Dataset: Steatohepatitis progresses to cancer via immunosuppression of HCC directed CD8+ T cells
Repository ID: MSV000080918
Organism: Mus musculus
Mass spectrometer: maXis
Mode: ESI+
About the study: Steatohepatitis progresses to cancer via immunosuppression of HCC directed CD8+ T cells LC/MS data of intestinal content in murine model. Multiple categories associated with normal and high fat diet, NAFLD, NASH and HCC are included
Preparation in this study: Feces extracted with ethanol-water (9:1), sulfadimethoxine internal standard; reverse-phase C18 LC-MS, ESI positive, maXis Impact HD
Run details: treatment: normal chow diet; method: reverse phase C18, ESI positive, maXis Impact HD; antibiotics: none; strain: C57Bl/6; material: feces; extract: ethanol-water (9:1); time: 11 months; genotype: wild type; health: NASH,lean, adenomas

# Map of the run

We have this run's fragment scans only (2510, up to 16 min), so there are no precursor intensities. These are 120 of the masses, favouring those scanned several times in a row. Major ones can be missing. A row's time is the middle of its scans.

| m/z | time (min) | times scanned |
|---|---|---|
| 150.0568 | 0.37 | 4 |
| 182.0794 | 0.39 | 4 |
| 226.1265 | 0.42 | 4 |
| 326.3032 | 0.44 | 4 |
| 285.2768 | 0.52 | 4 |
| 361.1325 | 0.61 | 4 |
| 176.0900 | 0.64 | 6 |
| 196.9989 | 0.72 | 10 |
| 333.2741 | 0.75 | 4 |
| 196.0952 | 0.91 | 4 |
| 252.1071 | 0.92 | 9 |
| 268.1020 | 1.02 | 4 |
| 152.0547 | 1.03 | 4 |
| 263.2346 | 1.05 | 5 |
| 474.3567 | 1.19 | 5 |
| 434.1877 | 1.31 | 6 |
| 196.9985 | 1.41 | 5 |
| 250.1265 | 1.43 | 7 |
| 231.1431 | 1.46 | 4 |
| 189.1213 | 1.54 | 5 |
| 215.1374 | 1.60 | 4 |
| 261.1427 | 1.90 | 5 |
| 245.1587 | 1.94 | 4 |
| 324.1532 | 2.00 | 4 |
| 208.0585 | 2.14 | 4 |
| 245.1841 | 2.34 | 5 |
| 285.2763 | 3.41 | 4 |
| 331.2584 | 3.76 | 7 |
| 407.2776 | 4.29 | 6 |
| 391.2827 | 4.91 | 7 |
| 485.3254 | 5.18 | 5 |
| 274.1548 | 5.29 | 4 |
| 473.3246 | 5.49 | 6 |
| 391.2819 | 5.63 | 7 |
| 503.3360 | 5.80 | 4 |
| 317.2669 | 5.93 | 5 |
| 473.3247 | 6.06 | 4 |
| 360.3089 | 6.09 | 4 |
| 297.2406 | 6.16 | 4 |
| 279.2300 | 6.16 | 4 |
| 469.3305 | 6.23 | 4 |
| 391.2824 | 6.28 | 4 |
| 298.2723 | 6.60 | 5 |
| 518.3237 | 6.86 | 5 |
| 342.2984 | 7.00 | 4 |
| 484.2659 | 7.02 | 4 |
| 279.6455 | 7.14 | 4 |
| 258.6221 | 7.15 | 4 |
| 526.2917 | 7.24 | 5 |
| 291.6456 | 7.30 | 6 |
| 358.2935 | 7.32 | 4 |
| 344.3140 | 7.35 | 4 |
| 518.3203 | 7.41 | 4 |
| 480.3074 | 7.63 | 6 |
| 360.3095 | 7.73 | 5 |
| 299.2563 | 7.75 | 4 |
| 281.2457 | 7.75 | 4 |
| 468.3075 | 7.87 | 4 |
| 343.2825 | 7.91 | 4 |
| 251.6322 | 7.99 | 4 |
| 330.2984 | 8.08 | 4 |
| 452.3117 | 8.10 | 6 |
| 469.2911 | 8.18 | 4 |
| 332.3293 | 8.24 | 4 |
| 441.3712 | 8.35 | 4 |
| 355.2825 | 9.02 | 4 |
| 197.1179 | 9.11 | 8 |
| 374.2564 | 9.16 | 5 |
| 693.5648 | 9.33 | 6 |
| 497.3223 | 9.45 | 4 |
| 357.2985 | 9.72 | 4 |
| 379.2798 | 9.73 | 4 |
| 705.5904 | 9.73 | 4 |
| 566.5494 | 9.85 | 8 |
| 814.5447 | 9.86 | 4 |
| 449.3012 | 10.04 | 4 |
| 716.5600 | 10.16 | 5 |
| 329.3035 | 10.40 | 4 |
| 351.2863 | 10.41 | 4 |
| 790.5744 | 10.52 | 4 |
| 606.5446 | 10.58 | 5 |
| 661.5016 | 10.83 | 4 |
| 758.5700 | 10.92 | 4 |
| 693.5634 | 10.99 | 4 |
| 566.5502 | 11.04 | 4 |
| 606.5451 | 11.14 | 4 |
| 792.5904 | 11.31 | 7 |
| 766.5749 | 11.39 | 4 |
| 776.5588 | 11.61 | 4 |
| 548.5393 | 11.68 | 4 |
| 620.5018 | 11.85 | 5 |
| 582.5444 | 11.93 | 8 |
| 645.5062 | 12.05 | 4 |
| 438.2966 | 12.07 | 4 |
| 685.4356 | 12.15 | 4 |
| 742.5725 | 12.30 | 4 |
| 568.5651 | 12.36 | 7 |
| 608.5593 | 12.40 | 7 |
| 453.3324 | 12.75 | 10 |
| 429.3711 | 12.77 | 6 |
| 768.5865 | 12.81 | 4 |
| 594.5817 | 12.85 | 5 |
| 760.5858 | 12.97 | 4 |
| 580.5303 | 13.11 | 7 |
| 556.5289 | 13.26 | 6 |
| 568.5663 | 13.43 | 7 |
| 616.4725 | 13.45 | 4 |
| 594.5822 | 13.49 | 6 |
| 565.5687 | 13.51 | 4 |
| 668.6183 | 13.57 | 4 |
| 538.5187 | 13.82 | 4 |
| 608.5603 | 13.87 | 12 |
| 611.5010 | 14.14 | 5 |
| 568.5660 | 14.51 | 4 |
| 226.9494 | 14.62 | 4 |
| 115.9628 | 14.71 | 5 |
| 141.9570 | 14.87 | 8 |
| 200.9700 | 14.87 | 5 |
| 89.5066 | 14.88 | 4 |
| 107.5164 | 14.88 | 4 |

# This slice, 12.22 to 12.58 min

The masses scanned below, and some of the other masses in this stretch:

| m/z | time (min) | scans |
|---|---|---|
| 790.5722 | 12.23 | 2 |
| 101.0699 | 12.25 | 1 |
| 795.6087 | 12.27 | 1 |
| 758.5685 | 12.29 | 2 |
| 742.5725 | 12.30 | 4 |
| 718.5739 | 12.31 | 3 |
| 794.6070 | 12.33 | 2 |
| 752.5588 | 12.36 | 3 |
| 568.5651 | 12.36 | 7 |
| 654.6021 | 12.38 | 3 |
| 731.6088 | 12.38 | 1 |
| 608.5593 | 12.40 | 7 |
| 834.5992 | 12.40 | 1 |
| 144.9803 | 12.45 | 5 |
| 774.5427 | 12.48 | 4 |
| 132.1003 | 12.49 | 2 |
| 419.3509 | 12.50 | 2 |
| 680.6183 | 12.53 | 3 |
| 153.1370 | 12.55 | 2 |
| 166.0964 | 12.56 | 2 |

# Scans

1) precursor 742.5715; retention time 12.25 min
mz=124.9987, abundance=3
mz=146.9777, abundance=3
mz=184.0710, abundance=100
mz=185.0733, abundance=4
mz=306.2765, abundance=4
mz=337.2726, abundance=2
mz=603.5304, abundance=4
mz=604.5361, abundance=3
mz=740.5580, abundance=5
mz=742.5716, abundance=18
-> Likely formula C42H80NO7P ([M+H]+, ion C42H81NO7P+). Likely class: Glycerophospholipids.
Annotated peaks:
- 742.5716 precursor
- 184.0710 C5H15NO4P+

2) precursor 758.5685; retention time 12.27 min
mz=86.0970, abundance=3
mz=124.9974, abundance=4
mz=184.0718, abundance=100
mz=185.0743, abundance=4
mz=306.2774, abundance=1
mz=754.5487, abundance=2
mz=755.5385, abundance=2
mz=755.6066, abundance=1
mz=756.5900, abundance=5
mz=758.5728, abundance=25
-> Lipid: PC 34:2 (C42H80NO8P, [M+H]+). Only the total of carbons and double bonds is known.
Annotated peaks:
- 184.0718 C5H15NO4P+

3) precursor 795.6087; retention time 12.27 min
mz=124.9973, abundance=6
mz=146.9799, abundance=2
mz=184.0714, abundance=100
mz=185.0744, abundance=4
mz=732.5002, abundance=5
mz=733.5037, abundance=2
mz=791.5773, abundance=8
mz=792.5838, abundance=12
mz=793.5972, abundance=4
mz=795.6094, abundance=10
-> Likely the lipid PC O-38:5 (C46H84NO7P, [M+H]+). The selected precursor is its M+1 isotope peak.

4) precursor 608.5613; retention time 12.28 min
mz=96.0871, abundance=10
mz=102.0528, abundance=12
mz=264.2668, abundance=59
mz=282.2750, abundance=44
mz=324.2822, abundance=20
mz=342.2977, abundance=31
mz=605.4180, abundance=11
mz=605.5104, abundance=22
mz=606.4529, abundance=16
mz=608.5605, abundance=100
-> Small ions: 102.0528 C4H8NO2+. Candidate ion formulas, none certain: C38H74NO4+, score 0.37. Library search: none.

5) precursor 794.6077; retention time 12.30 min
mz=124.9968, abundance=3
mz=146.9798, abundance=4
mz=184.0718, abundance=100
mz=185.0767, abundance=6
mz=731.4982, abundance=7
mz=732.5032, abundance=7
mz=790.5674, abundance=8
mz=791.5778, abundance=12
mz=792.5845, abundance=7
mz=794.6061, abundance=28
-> Tentative composition C46H85NO7P+. Likely class: Glycerophospholipids.
Annotated peaks:
- 794.6061 precursor
- 184.0718 C5H15NO4P+

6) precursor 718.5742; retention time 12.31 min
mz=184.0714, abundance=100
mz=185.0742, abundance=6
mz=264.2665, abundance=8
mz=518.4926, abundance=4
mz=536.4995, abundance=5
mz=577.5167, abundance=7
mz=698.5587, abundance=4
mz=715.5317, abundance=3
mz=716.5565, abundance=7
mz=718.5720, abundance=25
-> [M+H]+ of PC O-32:1, C40H80NO7P (rule-based lipid annotation).
Annotated peaks:
- 718.5720 precursor
- 577.5167 C37H69O4+
- 536.4995 C34H66NO3+ (loss of C6H15O4P)
- 264.2665 C18H34N+
- 184.0714 C5H15NO4P+

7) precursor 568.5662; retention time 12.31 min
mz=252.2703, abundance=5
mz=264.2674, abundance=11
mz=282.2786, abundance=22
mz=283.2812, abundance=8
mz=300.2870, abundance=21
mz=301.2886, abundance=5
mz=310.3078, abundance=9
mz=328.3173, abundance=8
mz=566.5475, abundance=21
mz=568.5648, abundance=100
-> Likely the lipid Cer 36:0;O2 (C36H73NO3, [M+H]+).
Annotated peaks:
- 568.5648 precursor
- 328.3173 C20H42NO2+
- 310.3078 C20H40NO+
- 300.2870 C18H38NO2+
- 282.2786 C18H36NO+
- 264.2674 C18H34N+

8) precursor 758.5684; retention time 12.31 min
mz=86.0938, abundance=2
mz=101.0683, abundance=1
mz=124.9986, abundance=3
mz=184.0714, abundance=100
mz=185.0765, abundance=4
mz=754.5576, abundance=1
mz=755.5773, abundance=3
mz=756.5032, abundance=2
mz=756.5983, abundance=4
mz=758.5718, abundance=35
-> Level 3: PC 34:2 | C42H80NO8P | [M+H]+. Only the total of carbons and double bonds is known.
Annotated peaks:
- 758.5718 precursor
- 184.0714 C5H15NO4P+

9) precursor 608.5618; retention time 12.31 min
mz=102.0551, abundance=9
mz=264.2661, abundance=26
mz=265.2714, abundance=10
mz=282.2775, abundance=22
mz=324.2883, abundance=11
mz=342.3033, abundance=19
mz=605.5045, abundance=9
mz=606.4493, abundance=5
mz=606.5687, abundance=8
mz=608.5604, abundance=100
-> A weak lead: Cer 38:2;O3, C38H73NO4, [M+H]+.
Annotated peaks:
- 608.5604 precursor
- 324.2883 C20H38NO2+
- 282.2775 C18H36NO+
- 264.2661 C18H34N+
- 102.0551 C4H8NO2+

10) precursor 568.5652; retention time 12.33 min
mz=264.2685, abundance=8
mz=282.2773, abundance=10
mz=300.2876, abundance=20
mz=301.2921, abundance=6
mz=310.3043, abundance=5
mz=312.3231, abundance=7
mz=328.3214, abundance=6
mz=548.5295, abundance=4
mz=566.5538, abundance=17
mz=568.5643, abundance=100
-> A weak lead: Cer 36:0;O2, C36H73NO3, [M+H]+.
Annotated peaks:
- 568.5643 precursor
- 328.3214 C20H42NO2+
- 312.3231 C20H42NO+
- 300.2876 C18H38NO2+
- 282.2773 C18H36NO+
- 264.2685 C18H34N+

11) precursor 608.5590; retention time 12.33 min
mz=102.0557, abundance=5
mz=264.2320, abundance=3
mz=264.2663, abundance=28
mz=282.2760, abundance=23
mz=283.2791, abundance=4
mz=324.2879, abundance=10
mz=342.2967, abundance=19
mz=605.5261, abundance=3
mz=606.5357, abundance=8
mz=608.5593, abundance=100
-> Tentative composition C38H74NO4+.
Annotated peaks:
- 608.5593 precursor
- 342.2967 C20H40NO3+
- 324.2879 C20H38NO2+
- 282.2760 C18H36NO+
- 264.2663 C18H34N+
- 264.2320 C17H30NO+
- 102.0557 C4H8NO2+
Chance of each structure for C38H73NO4 [M+H]+:
- CCCCCCCCCCCCCC=CC(O)C(COC(C)=O)NC(=O)CCCCCCCCCCCCCCCCC 0.10
- CCCCCCCCCCCCCC=CC(OC(C)=O)C(CO)NC(=O)CCCCCCCCCCCCCCCCC 0.06
- not listed 0.84

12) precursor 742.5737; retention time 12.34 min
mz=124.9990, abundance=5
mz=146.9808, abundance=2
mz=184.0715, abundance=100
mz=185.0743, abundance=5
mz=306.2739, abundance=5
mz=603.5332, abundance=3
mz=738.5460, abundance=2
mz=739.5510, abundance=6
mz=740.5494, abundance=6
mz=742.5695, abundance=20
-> Likely formula C42H80NO7P ([M+H]+, ion C42H81NO7P+). Likely class: Glycerophospholipids.
Annotated peaks:
- 742.5695 precursor
- 306.2739 C20H36NO+
- 184.0715 C5H15NO4P+
- 124.9990 C2H6O4P+

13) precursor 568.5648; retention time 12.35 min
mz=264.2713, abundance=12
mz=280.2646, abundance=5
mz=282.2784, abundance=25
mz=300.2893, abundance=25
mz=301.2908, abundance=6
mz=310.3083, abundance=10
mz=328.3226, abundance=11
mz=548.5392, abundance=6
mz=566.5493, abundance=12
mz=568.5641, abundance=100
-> A weak lead: Cer 36:0;O2, C36H73NO3, [M+H]+.
Annotated peaks:
- 568.5641 precursor
- 310.3083 C20H40NO+
- 300.2893 C18H38NO2+
- 282.2784 C18H36NO+

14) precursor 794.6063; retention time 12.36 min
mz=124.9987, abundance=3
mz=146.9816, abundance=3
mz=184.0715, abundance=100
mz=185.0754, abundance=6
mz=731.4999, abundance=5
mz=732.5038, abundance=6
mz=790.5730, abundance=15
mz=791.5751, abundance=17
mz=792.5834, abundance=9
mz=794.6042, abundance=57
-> Tentative composition C46H85NO7P+. Likely class: Glycerophospholipids.
Annotated peaks:
- 794.6042 precursor
- 184.0715 C5H15NO4P+

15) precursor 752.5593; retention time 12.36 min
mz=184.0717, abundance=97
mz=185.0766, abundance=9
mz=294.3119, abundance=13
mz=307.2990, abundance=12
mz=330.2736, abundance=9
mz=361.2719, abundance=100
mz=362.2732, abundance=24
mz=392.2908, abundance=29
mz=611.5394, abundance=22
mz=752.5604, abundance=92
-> The ion is C43H79NO7P+.
Annotated peaks:
- 752.5604 precursor
- 611.5394 C41H71O3+ (loss of C2H8NO4P)
- 361.2719 C23H37O3+
- 307.2990 C21H39O+
- 294.3119 C20H40N+
- 184.0717 C5H15NO4P+

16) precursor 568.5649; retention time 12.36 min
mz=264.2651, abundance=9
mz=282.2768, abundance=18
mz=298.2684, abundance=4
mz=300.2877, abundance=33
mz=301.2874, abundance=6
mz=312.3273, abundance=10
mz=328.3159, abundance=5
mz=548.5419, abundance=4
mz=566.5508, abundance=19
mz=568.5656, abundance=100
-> A weak lead: Cer 36:0;O2, C36H73NO3, [M+H]+.
Annotated peaks:
- 568.5656 precursor
- 328.3159 C20H42NO2+
- 301.2874 C22H37+
- 300.2877 C18H38NO2+
- 298.2684 C18H36NO2+
- 282.2768 C18H36NO+
- 264.2651 C18H34N+

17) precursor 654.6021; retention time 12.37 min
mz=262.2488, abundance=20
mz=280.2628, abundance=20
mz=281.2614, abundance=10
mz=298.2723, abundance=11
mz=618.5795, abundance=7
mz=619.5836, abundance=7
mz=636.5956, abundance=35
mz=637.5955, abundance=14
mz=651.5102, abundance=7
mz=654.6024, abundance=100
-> The ion is C40H80NO5+.
Annotated peaks:
- 654.6024 precursor
- 618.5795 C40H76NO3+ (loss of 2 H2O)
- 298.2723 C18H36NO2+
- 280.2628 C18H34NO+
- 262.2488 C18H32N+

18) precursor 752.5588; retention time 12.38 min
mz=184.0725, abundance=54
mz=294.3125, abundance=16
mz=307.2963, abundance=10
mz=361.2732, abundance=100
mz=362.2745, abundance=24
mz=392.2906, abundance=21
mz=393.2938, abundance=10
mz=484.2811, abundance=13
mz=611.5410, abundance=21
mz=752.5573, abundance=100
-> The ion is C43H79NO7P+. Likely class: Glycerophospholipids.
Annotated peaks:
- 752.5573 precursor
- 484.2811 C25H43NO6P+
- 307.2963 C21H39O+
- 294.3125 C20H40N+

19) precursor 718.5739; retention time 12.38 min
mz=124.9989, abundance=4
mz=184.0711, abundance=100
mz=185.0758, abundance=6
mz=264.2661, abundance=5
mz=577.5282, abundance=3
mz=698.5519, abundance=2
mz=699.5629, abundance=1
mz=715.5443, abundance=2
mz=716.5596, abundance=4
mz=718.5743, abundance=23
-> Lipid: PC O-32:1 (C40H80NO7P, [M+H]+). Sum composition; the individual chains are not resolved.
Annotated peaks:
- 718.5743 precursor
- 264.2661 C18H34N+
- 184.0711 C5H15NO4P+
- 124.9989 C2H6O4P+

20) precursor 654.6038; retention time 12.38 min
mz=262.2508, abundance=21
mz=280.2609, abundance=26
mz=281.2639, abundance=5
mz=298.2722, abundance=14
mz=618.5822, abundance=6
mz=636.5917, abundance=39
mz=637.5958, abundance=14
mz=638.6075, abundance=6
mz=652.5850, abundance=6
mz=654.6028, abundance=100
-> Likely formula C40H79NO5 ([M+H]+, ion C40H80NO5+). Likely class: Sphingolipids.
Annotated peaks:
- 654.6028 precursor
- 636.5917 C40H78NO4+ (loss of H2O)
- 618.5822 C40H76NO3+ (loss of 2 H2O)
- 298.2722 C18H36NO2+
- 280.2609 C18H34NO+
- 262.2508 C18H32N+

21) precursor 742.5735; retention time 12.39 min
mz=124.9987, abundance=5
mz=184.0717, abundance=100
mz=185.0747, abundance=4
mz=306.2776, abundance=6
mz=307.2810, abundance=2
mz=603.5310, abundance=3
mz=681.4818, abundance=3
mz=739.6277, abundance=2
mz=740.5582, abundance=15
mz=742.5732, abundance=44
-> [M+H]+ of PC O-34:3, C42H80NO7P (rule-based lipid annotation). Sum composition; the individual chains are not resolved.
Annotated peaks:
- 742.5732 precursor
- 306.2776 C20H36NO+
- 184.0717 C5H15NO4P+
- 124.9987 C2H6O4P+

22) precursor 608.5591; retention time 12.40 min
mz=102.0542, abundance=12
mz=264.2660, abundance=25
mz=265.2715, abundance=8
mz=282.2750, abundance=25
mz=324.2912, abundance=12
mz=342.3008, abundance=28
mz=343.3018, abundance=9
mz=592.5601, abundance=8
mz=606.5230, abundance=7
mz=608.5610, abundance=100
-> Tentative composition C38H74NO4+. Another ion of the same compound would help confirm this.
Annotated peaks:
- 608.5610 precursor
- 342.3008 C20H40NO3+
- 282.2750 C18H36NO+
- 264.2660 C18H34N+
- 102.0542 C4H8NO2+

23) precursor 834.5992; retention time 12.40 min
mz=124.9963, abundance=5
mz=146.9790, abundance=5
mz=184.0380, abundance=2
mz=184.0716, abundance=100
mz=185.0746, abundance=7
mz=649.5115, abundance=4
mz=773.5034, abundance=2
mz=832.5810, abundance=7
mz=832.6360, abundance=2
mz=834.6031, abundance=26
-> [M+H]+ of PC 40:6, C48H84NO8P.
Annotated peaks:
- 834.6031 precursor
- 184.0716 C5H15NO4P+

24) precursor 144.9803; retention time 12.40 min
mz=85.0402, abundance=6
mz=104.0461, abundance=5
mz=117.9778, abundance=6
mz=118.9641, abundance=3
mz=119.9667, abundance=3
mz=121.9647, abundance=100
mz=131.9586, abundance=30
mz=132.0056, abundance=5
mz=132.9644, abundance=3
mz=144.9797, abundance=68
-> Likely inorganic or metal-containing ion.

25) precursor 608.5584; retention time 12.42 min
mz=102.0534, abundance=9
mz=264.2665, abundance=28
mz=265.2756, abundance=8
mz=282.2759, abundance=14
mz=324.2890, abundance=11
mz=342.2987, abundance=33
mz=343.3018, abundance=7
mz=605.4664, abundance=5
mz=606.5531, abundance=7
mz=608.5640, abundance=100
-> Candidate ion formulas, none certain: C38H74NO4+, score 0.61. Under C38H74NO4+: assigned product ions: 342.2987 C20H40NO3+, 324.2890 C20H38NO2+, 282.2759 C18H36NO+, 264.2665 C18H34N+. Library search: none.

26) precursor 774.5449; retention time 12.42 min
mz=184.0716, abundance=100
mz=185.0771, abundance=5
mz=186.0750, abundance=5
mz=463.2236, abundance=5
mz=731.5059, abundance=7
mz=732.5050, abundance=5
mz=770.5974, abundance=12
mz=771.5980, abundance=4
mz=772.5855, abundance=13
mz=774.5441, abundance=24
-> Tentative composition C45H77NO7P+.
Annotated peaks:
- 774.5441 precursor
- 463.2236 C25H36O6P+
- 184.0716 C5H15NO4P+

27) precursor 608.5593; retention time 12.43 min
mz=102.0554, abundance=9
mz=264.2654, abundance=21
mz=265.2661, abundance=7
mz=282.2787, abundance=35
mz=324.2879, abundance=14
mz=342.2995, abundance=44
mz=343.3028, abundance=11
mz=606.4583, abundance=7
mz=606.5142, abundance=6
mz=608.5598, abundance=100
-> Tentative composition C38H74NO4+.
Annotated peaks:
- 608.5598 precursor
- 342.2995 C20H40NO3+
- 324.2879 C20H38NO2+
- 282.2787 C18H36NO+
- 264.2654 C18H34N+
- 102.0554 C4H8NO2+

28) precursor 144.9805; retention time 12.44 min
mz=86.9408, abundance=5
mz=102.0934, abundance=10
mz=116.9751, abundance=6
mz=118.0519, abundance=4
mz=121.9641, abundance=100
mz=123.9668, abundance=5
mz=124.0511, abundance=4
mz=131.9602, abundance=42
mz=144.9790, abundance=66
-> Tentative composition C2H7ClO3P+. This scan alone may not settle the call. Much of the strong signal is not assigned to this ion.

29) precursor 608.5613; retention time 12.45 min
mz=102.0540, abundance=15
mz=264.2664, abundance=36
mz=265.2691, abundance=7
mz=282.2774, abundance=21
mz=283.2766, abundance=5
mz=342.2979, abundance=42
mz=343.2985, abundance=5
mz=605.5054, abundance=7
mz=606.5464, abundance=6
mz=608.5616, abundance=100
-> Small ions: 102.0540 C4H8NO2+. Candidate ion formulas, none certain: C38H74NO4+, score 0.50. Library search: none.

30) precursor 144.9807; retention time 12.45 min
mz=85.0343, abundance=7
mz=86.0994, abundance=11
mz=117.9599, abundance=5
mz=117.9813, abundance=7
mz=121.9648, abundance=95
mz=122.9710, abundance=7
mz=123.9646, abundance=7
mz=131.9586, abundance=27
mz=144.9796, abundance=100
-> Likely inorganic or metal-containing ion.

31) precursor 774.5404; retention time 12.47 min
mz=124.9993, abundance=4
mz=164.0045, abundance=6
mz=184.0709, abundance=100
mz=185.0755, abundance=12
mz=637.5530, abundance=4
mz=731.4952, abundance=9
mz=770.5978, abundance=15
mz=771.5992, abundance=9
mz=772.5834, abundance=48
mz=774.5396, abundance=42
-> Tentative composition C45H77NO7P+. Likely class: Glycerophospholipids. This scan alone may not settle the call.
Annotated peaks:
- 774.5396 precursor
- 731.4952 C43H72O7P+ (loss of C2H5N)
- 184.0709 C5H15NO4P+
- 124.9993 C2H6O4P+

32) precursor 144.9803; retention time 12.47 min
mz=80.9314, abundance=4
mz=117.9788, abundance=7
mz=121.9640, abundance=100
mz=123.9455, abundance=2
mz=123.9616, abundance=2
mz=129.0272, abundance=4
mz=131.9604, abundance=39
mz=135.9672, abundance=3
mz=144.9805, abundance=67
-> Likely inorganic or metal-containing ion.

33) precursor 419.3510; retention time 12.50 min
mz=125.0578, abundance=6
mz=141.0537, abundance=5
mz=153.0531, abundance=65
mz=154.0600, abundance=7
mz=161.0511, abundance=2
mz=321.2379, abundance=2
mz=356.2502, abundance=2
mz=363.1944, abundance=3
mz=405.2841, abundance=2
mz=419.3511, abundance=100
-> Tentative composition C27H47O3+. This scan alone may not settle the call.
Annotated peaks:
- 419.3511 precursor
- 153.0531 C8H9O3+
- 141.0537 C7H9O3+
- 125.0578 C7H9O2+

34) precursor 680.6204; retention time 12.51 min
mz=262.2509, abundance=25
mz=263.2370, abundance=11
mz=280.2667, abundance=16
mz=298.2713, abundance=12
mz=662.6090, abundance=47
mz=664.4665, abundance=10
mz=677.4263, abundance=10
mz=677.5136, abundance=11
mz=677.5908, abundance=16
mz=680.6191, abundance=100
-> The ion is C42H82NO5+. This scan alone may not settle the call.

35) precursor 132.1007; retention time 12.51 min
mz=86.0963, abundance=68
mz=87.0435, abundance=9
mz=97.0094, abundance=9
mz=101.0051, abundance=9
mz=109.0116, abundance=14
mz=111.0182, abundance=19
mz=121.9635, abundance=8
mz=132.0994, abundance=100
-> Likely formula C6H13NO2 ([M+H]+, ion C6H14NO2+). Likely class: Carboxylic acids and derivatives. This scan alone may not settle the call.
Annotated peaks:
- 132.0994 precursor
- 87.0435 C4H7O2+ (loss of C2H7N)
- 86.0963 C5H12N+ (loss of CH2O2)
Chance of each structure for C6H13NO2 [M+H]+:
- Leucine, CC(C)CC(N)C(=O)O 0.31
- Isoleucine, CCC(C)C(N)C(=O)O 0.12
- not listed 0.57

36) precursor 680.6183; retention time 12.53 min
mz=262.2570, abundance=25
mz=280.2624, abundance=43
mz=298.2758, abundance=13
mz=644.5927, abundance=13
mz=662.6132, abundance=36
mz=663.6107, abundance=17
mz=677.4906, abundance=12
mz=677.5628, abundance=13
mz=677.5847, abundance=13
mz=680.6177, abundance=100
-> The ion is C42H82NO5+. This scan alone may not settle the call.

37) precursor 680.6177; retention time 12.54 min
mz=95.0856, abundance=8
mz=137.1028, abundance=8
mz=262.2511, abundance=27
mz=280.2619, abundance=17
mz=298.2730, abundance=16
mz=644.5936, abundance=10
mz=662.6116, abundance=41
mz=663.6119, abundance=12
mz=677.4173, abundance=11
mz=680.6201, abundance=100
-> The ion is C42H82NO5+.

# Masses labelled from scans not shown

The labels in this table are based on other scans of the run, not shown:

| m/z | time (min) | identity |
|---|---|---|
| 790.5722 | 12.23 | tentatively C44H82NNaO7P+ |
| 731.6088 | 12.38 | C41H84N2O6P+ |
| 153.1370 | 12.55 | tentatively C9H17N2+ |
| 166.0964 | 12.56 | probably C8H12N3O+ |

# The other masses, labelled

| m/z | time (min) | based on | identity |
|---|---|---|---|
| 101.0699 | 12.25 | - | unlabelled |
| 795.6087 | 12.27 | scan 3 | perhaps an isotope peak of C46H85NO7P+ |
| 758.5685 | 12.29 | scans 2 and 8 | PC 34:2, C42H80NO8P [M+H]+ |
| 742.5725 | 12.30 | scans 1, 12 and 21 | PC O-34:3, C42H80NO7P [M+H]+ |
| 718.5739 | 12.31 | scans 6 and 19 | PC O-32:1, C40H80NO7P [M+H]+ |
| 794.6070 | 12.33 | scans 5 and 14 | tentatively C46H85NO7P+ |
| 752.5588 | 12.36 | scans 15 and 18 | C43H79NO7P+ |
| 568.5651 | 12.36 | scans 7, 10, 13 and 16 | likely Cer 36:0;O2, C36H73NO3 [M+H]+ |
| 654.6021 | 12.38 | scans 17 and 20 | probably C40H79NO5 [M+H]+ |
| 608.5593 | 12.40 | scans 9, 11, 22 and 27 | tentatively Cer 38:2;O3, C38H73NO4 [M+H]+ |
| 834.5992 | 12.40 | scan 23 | PC 40:6, C48H84NO8P [M+H]+ |
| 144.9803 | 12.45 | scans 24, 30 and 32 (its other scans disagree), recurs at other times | probably an inorganic or metal-containing ion (perhaps background, or a peak's tail) |
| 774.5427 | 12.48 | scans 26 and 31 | tentatively C45H77NO7P+ |
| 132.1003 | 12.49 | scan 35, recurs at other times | probably C6H13NO2 [M+H]+ (perhaps background, or a peak's tail) |
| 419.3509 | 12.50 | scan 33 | tentatively C27H47O3+ |
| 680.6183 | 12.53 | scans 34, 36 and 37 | probably C42H82NO5+ |